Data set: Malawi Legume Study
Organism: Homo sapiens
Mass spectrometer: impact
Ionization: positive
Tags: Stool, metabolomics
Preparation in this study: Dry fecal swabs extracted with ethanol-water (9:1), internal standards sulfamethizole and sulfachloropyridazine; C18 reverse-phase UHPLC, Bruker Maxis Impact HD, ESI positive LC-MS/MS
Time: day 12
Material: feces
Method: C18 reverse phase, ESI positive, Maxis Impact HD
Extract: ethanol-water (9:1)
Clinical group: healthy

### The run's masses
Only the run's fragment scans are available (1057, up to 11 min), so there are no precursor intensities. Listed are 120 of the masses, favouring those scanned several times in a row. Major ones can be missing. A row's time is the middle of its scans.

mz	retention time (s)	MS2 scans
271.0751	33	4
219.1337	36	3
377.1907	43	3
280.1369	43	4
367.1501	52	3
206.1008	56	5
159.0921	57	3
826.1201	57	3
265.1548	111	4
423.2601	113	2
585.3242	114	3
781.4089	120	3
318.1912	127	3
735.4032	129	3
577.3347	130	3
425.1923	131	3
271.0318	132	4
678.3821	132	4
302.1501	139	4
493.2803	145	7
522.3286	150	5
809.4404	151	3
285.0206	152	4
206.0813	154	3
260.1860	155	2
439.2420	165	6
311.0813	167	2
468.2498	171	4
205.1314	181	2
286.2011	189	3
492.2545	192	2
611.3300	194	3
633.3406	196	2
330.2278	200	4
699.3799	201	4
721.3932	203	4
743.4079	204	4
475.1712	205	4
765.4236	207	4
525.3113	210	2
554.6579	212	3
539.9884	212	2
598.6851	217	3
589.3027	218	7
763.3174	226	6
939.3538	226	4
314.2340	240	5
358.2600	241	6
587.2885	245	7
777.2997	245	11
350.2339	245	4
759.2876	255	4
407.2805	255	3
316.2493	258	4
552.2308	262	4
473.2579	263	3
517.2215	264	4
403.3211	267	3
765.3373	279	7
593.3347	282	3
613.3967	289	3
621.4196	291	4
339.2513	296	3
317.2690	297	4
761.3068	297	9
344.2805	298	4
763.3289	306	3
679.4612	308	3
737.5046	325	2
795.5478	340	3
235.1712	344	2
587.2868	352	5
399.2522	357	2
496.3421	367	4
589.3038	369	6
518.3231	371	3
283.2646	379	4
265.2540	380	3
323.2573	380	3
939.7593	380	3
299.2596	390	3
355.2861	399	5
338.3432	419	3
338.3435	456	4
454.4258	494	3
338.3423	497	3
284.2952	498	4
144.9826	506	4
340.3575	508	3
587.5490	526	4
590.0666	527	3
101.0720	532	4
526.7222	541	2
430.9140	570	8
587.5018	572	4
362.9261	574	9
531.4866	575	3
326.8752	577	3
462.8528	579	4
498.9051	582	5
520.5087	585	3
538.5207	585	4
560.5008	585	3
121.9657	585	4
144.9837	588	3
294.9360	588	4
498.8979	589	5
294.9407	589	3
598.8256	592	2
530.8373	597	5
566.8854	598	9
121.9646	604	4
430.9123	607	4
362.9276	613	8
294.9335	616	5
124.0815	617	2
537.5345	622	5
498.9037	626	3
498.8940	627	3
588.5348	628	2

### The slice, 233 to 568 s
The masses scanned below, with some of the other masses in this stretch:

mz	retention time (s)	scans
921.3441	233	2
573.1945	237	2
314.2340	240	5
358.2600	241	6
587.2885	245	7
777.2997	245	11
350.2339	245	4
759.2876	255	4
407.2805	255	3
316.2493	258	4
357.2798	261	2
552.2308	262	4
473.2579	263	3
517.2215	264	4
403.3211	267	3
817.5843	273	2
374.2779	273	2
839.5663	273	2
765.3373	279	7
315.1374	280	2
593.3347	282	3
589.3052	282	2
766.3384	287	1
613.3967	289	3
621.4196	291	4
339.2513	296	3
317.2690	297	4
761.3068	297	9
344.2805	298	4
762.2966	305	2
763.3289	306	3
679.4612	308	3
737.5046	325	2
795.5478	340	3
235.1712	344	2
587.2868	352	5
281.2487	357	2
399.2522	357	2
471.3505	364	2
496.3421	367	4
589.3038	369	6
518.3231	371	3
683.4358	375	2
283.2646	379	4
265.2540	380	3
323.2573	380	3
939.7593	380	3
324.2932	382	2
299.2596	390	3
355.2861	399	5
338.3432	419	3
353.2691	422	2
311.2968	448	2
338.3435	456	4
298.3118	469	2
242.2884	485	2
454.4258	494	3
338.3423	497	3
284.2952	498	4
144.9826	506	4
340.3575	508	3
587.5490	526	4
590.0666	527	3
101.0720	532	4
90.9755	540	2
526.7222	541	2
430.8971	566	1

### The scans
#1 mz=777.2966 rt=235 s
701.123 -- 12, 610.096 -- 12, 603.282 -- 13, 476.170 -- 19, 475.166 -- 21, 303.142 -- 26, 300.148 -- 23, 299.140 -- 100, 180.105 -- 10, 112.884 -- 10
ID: Best ion formula, uncertain: C39H45N4O13+. A better scan would help confirm this.
Fragment ions:
  m/z 299.140 C17H19N2O3+
  m/z 300.148 C20H18N3+

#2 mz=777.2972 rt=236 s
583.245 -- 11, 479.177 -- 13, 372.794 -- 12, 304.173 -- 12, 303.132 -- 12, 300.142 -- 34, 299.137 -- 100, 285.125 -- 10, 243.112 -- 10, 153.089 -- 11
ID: Best ion formula, uncertain: C39H45N4O13+. A better scan would help confirm this.
Fragment ions:
  m/z 243.112 C14H15N2O2+
  m/z 285.125 C16H17N2O3+

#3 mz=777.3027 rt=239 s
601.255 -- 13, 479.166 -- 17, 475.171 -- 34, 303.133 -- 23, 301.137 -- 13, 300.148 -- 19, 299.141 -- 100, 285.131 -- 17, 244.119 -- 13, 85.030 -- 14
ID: Best ion formula, uncertain: C39H45N4O13+. A better scan would help confirm this.
Fragment ions:
  m/z 85.030 C4H5O2+
  m/z 244.119 C11H18NO5+
  m/z 300.148 C20H18N3+
  m/z 303.133 C16H19N2O4+
  m/z 475.171 C23H27N2O9+

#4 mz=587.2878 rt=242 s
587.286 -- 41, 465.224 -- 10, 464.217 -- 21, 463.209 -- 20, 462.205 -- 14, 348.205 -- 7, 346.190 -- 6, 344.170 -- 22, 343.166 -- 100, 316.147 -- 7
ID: Best ion formula, uncertain: C33H39N4O6+.
Structure candidates for C33H38N4O6 [M+H]+, most likely first:
  Phycourobilin, C=CC1=C(C)C(CC2=NC(=Cc3[nH]c(CC4NC(=O)C(C)=C4C=C)c(C)c3CCC(=O)O)C(CCC(=O)O)=C2C)NC1=O: 0.07
  C=CC1=C(C)C(Cc2[nH]c(C=c3[nH]c(=CC4=NC(=O)C(C)C4=CC)c(C)c3CCC(=O)O)c(CCC(=O)O)c2C)NC1=O: 0.06
  none of these: 0.87
Fragment ions:
  m/z 343.166 C19H23N2O4+
  m/z 346.190 C22H24N3O+
  m/z 463.209 C28H31O6+
  m/z 464.217 C26H30N3O5+
  m/z 587.286 precursor

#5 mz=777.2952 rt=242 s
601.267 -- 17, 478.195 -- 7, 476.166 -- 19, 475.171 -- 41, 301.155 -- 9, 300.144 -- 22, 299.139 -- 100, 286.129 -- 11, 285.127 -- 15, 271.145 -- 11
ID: Best ion formula, uncertain: C39H45N4O13+. A better scan would help confirm this.
Fragment ions:
  m/z 271.145 C16H19N2O2+
  m/z 285.127 C21H17O+
  m/z 286.129 C13H20NO6+
  m/z 299.139 C17H19N2O3+
  m/z 301.155 C17H21N2O3+
  m/z 476.166 C22H26N3O9+
  m/z 601.267 C33H37N4O7+

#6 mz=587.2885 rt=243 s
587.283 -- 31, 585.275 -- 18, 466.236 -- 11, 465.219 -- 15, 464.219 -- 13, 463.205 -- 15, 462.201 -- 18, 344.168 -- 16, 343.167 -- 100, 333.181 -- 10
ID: Likely formula C33H38N4O6 ([M+H]+, ion C33H39N4O6+).
Structure candidates for C33H38N4O6 [M+H]+, most likely first:
  C=CC1=C(C)C(Cc2[nH]c(C=c3[nH]c(=CC4=NC(=O)C(C)C4=CC)c(C)c3CCC(=O)O)c(CCC(=O)O)c2C)NC1=O: 0.08
  Phycourobilin, C=CC1=C(C)C(CC2=NC(=Cc3[nH]c(CC4NC(=O)C(C)=C4C=C)c(C)c3CCC(=O)O)C(CCC(=O)O)=C2C)NC1=O: 0.08
  none of these: 0.84
Fragment ions:
  m/z 333.181 C18H25N2O4+
  m/z 462.201 C26H28N3O5+
  m/z 463.205 C30H27N2O3+
  m/z 465.219 C30H29N2O3+
  m/z 587.283 precursor

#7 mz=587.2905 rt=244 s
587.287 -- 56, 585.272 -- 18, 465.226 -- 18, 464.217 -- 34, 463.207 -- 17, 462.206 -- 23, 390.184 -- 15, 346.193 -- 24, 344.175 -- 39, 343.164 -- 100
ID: Likely formula C33H38N4O6 ([M+H]+, ion C33H39N4O6+). Likely class: Tetrapyrroles and derivatives. A better scan would help confirm this.
Structure candidates for C33H38N4O6 [M+H]+, most likely first:
  C=CC1=C(C)C(Cc2[nH]c(C=c3[nH]c(=CC4=NC(=O)C(C)C4=CC)c(C)c3CCC(=O)O)c(CCC(=O)O)c2C)NC1=O: 0.38
  none of these: 0.62
Fragment ions:
  m/z 343.164 C19H23N2O4+
  m/z 344.175 C22H22N3O+
  m/z 346.193 C22H24N3O+
  m/z 464.217 C26H30N3O5+
  m/z 587.287 precursor

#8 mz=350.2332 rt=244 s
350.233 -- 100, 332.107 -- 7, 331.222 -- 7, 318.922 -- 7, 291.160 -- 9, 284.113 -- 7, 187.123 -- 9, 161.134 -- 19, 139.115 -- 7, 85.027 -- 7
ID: Best ion formula, uncertain: C20H32NO4+.

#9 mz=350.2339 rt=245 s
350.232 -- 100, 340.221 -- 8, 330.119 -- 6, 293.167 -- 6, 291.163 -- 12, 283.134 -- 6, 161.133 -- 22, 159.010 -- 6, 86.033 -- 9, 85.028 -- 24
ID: Best ion formula, uncertain: C20H32NO4+.

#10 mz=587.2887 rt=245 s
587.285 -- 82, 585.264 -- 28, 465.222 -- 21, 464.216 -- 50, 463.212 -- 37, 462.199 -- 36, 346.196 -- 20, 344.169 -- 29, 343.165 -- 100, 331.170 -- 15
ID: Likely formula C33H38N4O6 ([M+H]+, ion C33H39N4O6+).
Fragment ions:
  m/z 331.170 C23H23O2+
  m/z 343.165 C19H23N2O4+
  m/z 346.196 C15H28N3O6+
  m/z 463.212 C28H31O6+
  m/z 464.216 C26H30N3O5+
  m/z 587.285 precursor

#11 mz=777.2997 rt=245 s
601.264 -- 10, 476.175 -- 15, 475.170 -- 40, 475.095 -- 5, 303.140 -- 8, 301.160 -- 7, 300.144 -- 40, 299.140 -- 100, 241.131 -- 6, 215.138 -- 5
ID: Likely formula C39H44N4O13 ([M+H]+, ion C39H45N4O13+). Likely class: Tetrapyrroles and derivatives. A better scan would help confirm this.
Fragment ions:
  m/z 215.138 C10H19N2O3+
  m/z 299.140 C17H19N2O3+

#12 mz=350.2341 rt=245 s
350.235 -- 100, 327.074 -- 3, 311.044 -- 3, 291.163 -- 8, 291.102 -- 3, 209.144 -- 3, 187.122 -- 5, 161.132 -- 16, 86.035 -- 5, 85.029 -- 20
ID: Best ion formula, uncertain: C20H32NO4+.

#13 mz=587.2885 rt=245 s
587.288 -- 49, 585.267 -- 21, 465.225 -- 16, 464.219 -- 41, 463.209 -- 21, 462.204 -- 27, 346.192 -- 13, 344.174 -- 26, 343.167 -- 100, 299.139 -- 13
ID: Likely formula C33H38N4O6 ([M+H]+, ion C33H39N4O6+). Likely class: Tetrapyrroles and derivatives. A better scan would help confirm this.
Structure candidates for C33H38N4O6 [M+H]+, most likely first:
  C=CC1=C(C)C(Cc2[nH]c(C=c3[nH]c(=CC4=NC(=O)C(C)C4=CC)c(C)c3CCC(=O)O)c(CCC(=O)O)c2C)NC1=O: 0.38
  none of these: 0.62
Fragment ions:
  m/z 299.139 C17H19N2O3+
  m/z 346.192 C22H24N3O+
  m/z 463.209 C28H31O6+
  m/z 587.288 precursor

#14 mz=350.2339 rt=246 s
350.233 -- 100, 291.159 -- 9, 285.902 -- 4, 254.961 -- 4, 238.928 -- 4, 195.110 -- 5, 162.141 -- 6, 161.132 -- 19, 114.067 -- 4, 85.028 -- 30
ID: Best ion formula, uncertain: C20H32NO4+.
Fragment ions:
  m/z 85.028 C4H5O2+
  m/z 161.132 C12H17+
  m/z 291.159 C17H23O4+ loss of C3H9N
  m/z 350.233 precursor

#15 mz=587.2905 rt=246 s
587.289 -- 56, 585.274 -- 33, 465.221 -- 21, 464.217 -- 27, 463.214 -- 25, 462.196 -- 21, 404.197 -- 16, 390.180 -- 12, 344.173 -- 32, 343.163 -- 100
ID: Likely formula C33H38N4O6 ([M+H]+, ion C33H39N4O6+). A better scan would help confirm this.
Structure candidates for C33H38N4O6 [M+H]+, most likely first:
  C=CC1=C(C)C(Cc2[nH]c(C=c3[nH]c(=CC4=NC(=O)C(C)C4=CC)c(C)c3CCC(=O)O)c(CCC(=O)O)c2C)NC1=O: 0.38
  none of these: 0.62
Fragment ions:
  m/z 390.180 C23H24N3O3+
  m/z 404.197 C24H26N3O3+
  m/z 463.214 C28H31O6+
  m/z 464.217 C26H30N3O5+
  m/z 465.221 C30H29N2O3+
  m/z 587.289 precursor

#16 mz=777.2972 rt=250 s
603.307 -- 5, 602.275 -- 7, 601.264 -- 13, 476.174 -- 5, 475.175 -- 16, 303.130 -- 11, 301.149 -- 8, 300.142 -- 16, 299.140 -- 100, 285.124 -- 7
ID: Likely formula C39H44N4O13 ([M+H]+, ion C39H45N4O13+).
Fragment ions:
  m/z 285.124 C16H17N2O3+
  m/z 299.140 C17H19N2O3+

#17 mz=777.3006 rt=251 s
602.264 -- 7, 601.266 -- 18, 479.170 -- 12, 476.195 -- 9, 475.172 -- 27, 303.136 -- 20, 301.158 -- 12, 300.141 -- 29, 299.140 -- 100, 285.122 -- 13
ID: Likely formula C39H44N4O13 ([M+H]+, ion C39H45N4O13+).
Fragment ions:
  m/z 285.122 C16H17N2O3+
  m/z 299.140 C17H19N2O3+
  m/z 601.266 C33H37N4O7+

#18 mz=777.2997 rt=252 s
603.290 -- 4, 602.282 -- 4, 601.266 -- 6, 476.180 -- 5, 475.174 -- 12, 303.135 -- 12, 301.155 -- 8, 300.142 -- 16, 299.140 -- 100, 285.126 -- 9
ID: Likely formula C39H44N4O13 ([M+H]+, ion C39H45N4O13+). Likely class: Tetrapyrroles and derivatives.
Fragment ions:
  m/z 299.140 C17H19N2O3+
  m/z 301.155 C17H21N2O3+
  m/z 303.135 C16H19N2O4+
  m/z 601.266 C33H37N4O7+

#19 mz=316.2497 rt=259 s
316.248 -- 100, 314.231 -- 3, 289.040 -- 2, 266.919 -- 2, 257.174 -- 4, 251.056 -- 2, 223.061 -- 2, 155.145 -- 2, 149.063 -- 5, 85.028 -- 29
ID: Ion formula C17H34NO4+; adduct and structure open.
Fragment ions:
  m/z 85.028 C4H5O2+
  m/z 257.174 C14H25O4+ loss of C3H9N
  m/z 316.248 precursor

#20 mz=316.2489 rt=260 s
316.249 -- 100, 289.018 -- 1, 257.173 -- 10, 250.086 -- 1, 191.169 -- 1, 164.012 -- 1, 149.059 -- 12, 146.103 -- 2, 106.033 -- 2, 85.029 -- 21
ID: Ion formula C17H34NO4+; adduct and structure open.
Fragment ions:
  m/z 85.029 C4H5O2+
  m/z 149.059 C9H9O2+
  m/z 257.173 C14H25O4+ loss of C3H9N
  m/z 316.249 precursor

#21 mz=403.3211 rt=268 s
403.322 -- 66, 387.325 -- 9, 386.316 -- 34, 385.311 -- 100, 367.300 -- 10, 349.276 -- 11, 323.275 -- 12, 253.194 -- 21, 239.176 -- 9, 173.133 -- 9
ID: Ion formula C26H43O3+; adduct and structure open.
Fragment ions:
  m/z 173.133 C13H17+
  m/z 323.275 C24H35+
  m/z 349.276 C22H37O3+ loss of C4H6
  m/z 367.300 C26H39O+ loss of 2 H2O
  m/z 385.311 C26H41O2+ loss of H2O
  m/z 403.322 precursor

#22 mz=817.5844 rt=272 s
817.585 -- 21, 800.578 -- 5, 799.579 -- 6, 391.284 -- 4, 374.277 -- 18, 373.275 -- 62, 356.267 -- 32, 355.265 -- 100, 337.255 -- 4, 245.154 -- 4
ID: Ion formula C48H81O10+; adduct and structure open.
Fragment ions:
  m/z 245.154 C16H21O2+
  m/z 337.255 C24H33O+
  m/z 355.265 C24H35O2+
  m/z 373.275 C24H37O3+
  m/z 391.284 C24H39O4+
  m/z 817.585 precursor

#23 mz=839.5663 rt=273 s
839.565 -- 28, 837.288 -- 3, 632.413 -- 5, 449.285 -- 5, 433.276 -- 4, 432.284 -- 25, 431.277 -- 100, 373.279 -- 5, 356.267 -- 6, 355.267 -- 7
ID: Ion formula C48H80NaO10+; adduct and structure open.

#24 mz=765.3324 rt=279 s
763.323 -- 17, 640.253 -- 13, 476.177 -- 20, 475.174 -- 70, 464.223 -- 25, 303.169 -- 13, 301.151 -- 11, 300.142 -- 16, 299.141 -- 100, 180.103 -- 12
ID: Likely formula C39H48N4O12 ([M+H]+, ion C39H49N4O12+). Likely class: Tetrapyrroles and derivatives.
Fragment ions:
  m/z 180.103 C10H14NO2+

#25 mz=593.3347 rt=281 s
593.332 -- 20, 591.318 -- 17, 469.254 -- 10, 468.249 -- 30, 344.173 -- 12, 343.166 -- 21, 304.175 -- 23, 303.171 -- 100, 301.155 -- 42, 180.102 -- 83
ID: Likely formula C33H44N4O6 ([M+H]+, ion C33H45N4O6+).
Structure candidates for C33H44N4O6 [M+H]+, most likely first:
  Urobilinogen, CCC1=C(C)C(Cc2[nH]c(Cc3[nH]c(CC4NC(=O)C(C)=C4CC)c(C)c3CCC(=O)O)c(CCC(=O)O)c2C)NC1=O: 0.47
  CCC1=C(C)C(Cc2[nH]c(Cc3[nH]c(CC4NC(=O)C(CC)=C4C)c(C)c3CCC(=O)O)c(CCC(=O)O)c2C)NC1=O: 0.14
  none of these: 0.39
Fragment ions:
  m/z 180.102 C10H14NO2+
  m/z 301.155 C17H21N2O3+
  m/z 303.171 C17H23N2O3+
  m/z 343.166 C19H23N2O4+
  m/z 468.249 C26H34N3O5+
  m/z 593.332 precursor

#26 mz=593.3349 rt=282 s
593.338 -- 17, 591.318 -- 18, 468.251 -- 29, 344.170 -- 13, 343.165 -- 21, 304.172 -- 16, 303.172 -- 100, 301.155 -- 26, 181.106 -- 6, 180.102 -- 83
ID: Likely formula C33H44N4O6 ([M+H]+, ion C33H45N4O6+).
Structure candidates for C33H44N4O6 [M+H]+, most likely first:
  Urobilinogen, CCC1=C(C)C(Cc2[nH]c(Cc3[nH]c(CC4NC(=O)C(C)=C4CC)c(C)c3CCC(=O)O)c(CCC(=O)O)c2C)NC1=O: 0.47
  CCC1=C(C)C(Cc2[nH]c(Cc3[nH]c(CC4NC(=O)C(CC)=C4C)c(C)c3CCC(=O)O)c(CCC(=O)O)c2C)NC1=O: 0.14
  none of these: 0.39
Fragment ions:
  m/z 180.102 C10H14NO2+
  m/z 301.155 C17H21N2O3+
  m/z 303.172 C17H23N2O3+
  m/z 343.165 C19H23N2O4+
  m/z 593.338 precursor

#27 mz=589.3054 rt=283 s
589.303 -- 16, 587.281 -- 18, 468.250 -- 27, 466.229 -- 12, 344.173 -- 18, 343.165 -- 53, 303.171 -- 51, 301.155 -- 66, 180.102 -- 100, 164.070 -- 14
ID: Likely formula C33H40N4O6 ([M+H]+, ion C33H41N4O6+). Likely class: Tetrapyrroles and derivatives.
Structure candidates for C33H40N4O6 [M+H]+, most likely first:
  C=CC1=C(C)C(Cc2[nH]c(Cc3[nH]c(CC4NC(=O)C(C)=C4C=C)c(C)c3CCC(=O)O)c(CCC(=O)O)c2C)NC1=O: 0.40
  C=CC1=C(C)C(Cc2[nH]c(Cc3[nH]c(CC4NC(=O)C(C=C)=C4C)c(C)c3CCC(=O)O)c(CCC(=O)O)c2C)NC1=O (in silico): 0.03
  none of these: 0.57
Fragment ions:
  m/z 164.070 C9H10NO2+
  m/z 180.102 C10H14NO2+
  m/z 301.155 C17H21N2O3+
  m/z 303.171 C17H23N2O3+
  m/z 343.165 C19H23N2O4+
  m/z 589.303 precursor

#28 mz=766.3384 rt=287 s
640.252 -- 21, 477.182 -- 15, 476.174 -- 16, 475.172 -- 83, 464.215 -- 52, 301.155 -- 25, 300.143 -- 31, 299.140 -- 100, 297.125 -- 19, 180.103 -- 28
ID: Best ion formula, uncertain: C39H49N4O12+. What was isolated is the M+1 isotope of that ion.

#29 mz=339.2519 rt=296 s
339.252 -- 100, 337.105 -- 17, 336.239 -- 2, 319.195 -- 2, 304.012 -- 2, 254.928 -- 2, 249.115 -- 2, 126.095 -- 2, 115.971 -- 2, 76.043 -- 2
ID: Best ion formula, uncertain: C18H36NaO4+. A better scan would help confirm this.

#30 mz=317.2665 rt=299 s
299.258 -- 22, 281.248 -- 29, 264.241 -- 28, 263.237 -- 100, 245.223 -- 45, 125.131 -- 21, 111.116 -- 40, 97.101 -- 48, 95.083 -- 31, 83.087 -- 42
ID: Likely formula C18H36O4 ([M+H]+, ion C18H37O4+). A better scan would help confirm this.
Structure candidates for C18H36O4 [M+H]+, most likely first:
  9,10-Dihydroxystearic acid, CCCCCCCCC(O)C(O)CCCCCCCC(=O)O: 0.37
  9,18-dihydroxyoctadecanoic acid, O=C(O)CCCCCCCC(O)CCCCCCCCCO: 0.06
  none of these: 0.57
Fragment ions:
  m/z 83.087 C6H11+
  m/z 97.101 C7H13+
  m/z 111.116 C8H15+
  m/z 263.237 C18H31O+ loss of 3 H2O
  m/z 281.248 C18H33O2+ loss of 2 H2O
  m/z 299.258 C18H35O3+ loss of H2O

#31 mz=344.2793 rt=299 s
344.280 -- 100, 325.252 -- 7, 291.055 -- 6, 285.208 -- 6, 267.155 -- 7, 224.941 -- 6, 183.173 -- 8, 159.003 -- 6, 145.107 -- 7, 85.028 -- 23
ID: Best ion formula, uncertain: C19H38NO4+.

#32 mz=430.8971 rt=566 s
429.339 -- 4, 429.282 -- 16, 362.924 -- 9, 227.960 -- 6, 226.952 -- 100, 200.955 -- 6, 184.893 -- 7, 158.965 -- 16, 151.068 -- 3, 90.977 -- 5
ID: Reads as inorganic or metal-containing ion.

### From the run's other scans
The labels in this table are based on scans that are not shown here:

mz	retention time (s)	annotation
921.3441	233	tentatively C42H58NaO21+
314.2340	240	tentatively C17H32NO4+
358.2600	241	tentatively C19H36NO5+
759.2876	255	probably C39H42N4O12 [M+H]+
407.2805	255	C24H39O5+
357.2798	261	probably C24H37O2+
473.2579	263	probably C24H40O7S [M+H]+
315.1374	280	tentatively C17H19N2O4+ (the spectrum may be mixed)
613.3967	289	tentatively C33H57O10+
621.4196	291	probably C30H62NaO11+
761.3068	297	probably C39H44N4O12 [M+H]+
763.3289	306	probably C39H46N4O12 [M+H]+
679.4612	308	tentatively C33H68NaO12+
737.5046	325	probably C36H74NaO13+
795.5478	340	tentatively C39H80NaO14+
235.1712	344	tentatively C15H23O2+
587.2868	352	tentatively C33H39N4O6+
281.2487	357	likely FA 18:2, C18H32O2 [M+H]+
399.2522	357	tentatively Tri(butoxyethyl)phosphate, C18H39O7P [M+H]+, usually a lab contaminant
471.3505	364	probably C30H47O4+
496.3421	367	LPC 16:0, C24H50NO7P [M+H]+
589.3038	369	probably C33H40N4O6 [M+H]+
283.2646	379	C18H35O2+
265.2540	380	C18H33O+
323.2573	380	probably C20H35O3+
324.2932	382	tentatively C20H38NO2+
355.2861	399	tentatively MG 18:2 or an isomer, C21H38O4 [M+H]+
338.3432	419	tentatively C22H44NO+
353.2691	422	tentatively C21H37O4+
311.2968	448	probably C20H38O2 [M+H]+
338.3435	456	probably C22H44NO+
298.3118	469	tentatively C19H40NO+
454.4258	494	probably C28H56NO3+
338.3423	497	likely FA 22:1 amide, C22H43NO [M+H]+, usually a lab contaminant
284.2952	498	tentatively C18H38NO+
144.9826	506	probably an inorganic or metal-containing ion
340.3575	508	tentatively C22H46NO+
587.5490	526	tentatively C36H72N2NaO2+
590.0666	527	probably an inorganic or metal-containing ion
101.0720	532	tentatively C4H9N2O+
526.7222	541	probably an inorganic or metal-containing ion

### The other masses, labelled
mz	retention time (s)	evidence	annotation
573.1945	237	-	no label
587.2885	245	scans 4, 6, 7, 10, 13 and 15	probably C33H38N4O6 [M+H]+
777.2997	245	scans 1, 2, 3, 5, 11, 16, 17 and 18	probably C39H44N4O13 [M+H]+
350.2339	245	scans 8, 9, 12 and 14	tentatively C20H32NO4+
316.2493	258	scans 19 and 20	C17H34NO4+
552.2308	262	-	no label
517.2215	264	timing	probably [M+2Na-H]+ of the molecule that gives 473.2579 (C24H40O7S)
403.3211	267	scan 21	C26H43O3+
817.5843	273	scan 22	C48H81O10+
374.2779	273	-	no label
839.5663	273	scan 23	C48H80NaO10+
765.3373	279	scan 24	probably C39H48N4O12 [M+H]+
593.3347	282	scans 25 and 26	probably C33H44N4O6 [M+H]+
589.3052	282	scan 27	probably C33H40N4O6 [M+H]+
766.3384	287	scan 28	perhaps an isotope peak of C39H49N4O12+
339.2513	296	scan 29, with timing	probably [M+Na]+ of the molecule that gives 317.2690 (C18H36O4)
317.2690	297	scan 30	probably C18H36O4 [M+H]+
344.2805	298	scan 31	tentatively C19H38NO4+
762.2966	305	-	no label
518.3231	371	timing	probably [M+Na]+ of the molecule that gives 496.3421 (LPC 16:0)
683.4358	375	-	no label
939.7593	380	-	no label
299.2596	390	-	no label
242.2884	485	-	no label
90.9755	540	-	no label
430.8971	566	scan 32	probably an inorganic or metal-containing ion

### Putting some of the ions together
- At 263 s, 2 masses probably come from one molecule, C24H40O7S: 473.2579 [M+H]+ and 517.2215 [M+2Na-H]+.
- At 297 s, 2 masses probably come from one molecule, C18H36O4: 317.2690 [M+H]+ and 339.2513 [M+Na]+.
- At 367 s, 2 masses probably come from one molecule, LPC 16:0 (C24H50NO7P): 496.3421 [M+H]+ and 518.3231 [M+Na]+.